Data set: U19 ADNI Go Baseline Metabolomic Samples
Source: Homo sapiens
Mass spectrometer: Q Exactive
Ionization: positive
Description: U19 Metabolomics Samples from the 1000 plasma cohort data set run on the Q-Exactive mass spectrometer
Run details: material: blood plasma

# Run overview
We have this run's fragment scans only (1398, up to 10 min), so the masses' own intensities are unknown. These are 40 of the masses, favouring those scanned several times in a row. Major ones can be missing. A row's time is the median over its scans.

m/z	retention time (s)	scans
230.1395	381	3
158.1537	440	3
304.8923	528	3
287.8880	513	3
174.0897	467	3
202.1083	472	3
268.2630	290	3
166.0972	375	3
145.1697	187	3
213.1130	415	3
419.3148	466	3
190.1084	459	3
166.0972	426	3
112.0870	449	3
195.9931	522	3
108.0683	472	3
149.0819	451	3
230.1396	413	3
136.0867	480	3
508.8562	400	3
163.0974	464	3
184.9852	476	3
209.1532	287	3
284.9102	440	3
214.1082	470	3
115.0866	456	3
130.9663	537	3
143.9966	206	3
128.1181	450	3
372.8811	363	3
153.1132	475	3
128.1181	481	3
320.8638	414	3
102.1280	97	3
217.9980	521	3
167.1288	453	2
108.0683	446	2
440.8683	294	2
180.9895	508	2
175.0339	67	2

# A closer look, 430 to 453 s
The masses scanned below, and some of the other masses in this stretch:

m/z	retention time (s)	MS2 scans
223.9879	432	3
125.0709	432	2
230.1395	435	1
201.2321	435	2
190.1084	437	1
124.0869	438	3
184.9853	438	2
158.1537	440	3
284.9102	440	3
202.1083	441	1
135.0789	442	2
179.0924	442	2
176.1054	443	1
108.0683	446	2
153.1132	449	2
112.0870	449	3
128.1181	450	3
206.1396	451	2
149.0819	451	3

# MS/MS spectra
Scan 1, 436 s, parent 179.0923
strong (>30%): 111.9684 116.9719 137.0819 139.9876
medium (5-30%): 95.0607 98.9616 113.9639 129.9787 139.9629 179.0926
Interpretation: Ion formula C8H11N4O+; adduct and structure open. A better scan would help confirm this. Some main peaks are unassigned, so the spectrum may be mixed.

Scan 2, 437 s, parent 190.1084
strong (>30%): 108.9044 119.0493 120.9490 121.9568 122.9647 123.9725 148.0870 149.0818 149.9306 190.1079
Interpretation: Ion formula C9H12N5+; adduct and structure open. A better scan would help confirm this.

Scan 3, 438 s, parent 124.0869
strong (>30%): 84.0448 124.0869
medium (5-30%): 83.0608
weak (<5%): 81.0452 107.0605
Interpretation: Ion formula C6H10N3+; adduct and structure open.

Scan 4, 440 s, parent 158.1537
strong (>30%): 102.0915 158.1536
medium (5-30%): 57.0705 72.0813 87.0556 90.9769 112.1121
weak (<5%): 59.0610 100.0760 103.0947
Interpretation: Ion C9H20NO+, likely [M+H]+ of C9H19NO; structure open. A better scan would help confirm this. Estimated probability 0.84.
Peak formulas, by exact mass: 158.1536 C9H20NO+ (precursor); 112.1121 C7H14N+; 102.0915 C5H12NO+; 100.0760 C5H10NO+; 72.0813 C4H10N+; 57.0705 C4H9+

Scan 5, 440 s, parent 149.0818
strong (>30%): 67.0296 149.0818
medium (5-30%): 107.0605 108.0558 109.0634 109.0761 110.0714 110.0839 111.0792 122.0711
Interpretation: Ion C7H9N4+, likely [M+H]+ of C7H8N4; structure open. Estimated probability 0.78.
Candidates for C7H8N4 [M+H]+, with the chance of each: 40% (2,6-dimethylpyrimidin-4-yl)cyanamide, Cc1cc(NC#N)nc(C)n1; 14% (4,6-Dimethylpyrimidin-2-yl)cyanamide, Cc1cc(C)nc(NC#N)n1; 10% 5,7-dimethyl-[1,2,4]triazolo[1,5-a]pyrimidine, Cc1cc(C)n2ncnc2n1; 36% something else
Peak formulas, by exact mass: 149.0818 C7H9N4+ (precursor); 122.0711 C6H8N3+; 110.0714 C5H8N3+; 109.0761 C6H9N2+; 108.0558 C5H6N3+; 107.0605 C6H7N2+; 67.0296 C3H3N2+

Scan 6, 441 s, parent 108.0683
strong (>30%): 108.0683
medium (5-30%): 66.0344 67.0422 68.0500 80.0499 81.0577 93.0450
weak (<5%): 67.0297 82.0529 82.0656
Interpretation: Losses from the precursor: HCN to 81.0577. Low-mass fragments fit 93.0450 C5H5N2+, 80.0499 C5H6N+. No formula scored well. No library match.

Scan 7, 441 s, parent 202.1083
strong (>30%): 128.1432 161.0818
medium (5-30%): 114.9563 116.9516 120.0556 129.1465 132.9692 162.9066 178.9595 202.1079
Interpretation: Ion formula C10H12N5+; adduct and structure open. A better scan would help confirm this. Some main peaks are unassigned, so the spectrum may be mixed.

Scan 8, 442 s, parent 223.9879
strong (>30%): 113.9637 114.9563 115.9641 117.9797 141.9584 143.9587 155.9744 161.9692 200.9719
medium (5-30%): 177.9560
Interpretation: Reads as inorganic or metal-containing ion. Estimated probability 0.80.

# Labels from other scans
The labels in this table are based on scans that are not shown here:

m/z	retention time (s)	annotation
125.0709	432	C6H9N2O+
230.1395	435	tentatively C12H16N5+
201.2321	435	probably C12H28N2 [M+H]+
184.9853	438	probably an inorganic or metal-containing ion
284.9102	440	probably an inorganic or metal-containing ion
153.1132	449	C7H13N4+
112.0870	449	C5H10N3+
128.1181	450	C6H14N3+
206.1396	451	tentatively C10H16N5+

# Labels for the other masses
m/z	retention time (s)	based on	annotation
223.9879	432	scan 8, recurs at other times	probably an inorganic or metal-containing ion (perhaps background, or a peak's tail)
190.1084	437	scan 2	probably C9H12N5+
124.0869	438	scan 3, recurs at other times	probably C6H10N3+ (perhaps background, or a peak's tail)
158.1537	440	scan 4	probably C9H19NO [M+H]+
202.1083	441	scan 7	probably C10H12N5+ (the spectrum may be mixed)
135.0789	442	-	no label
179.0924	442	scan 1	probably C8H11N4O+ (the spectrum may be mixed)
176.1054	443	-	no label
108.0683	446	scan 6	no label
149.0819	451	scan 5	probably C7H8N4 [M+H]+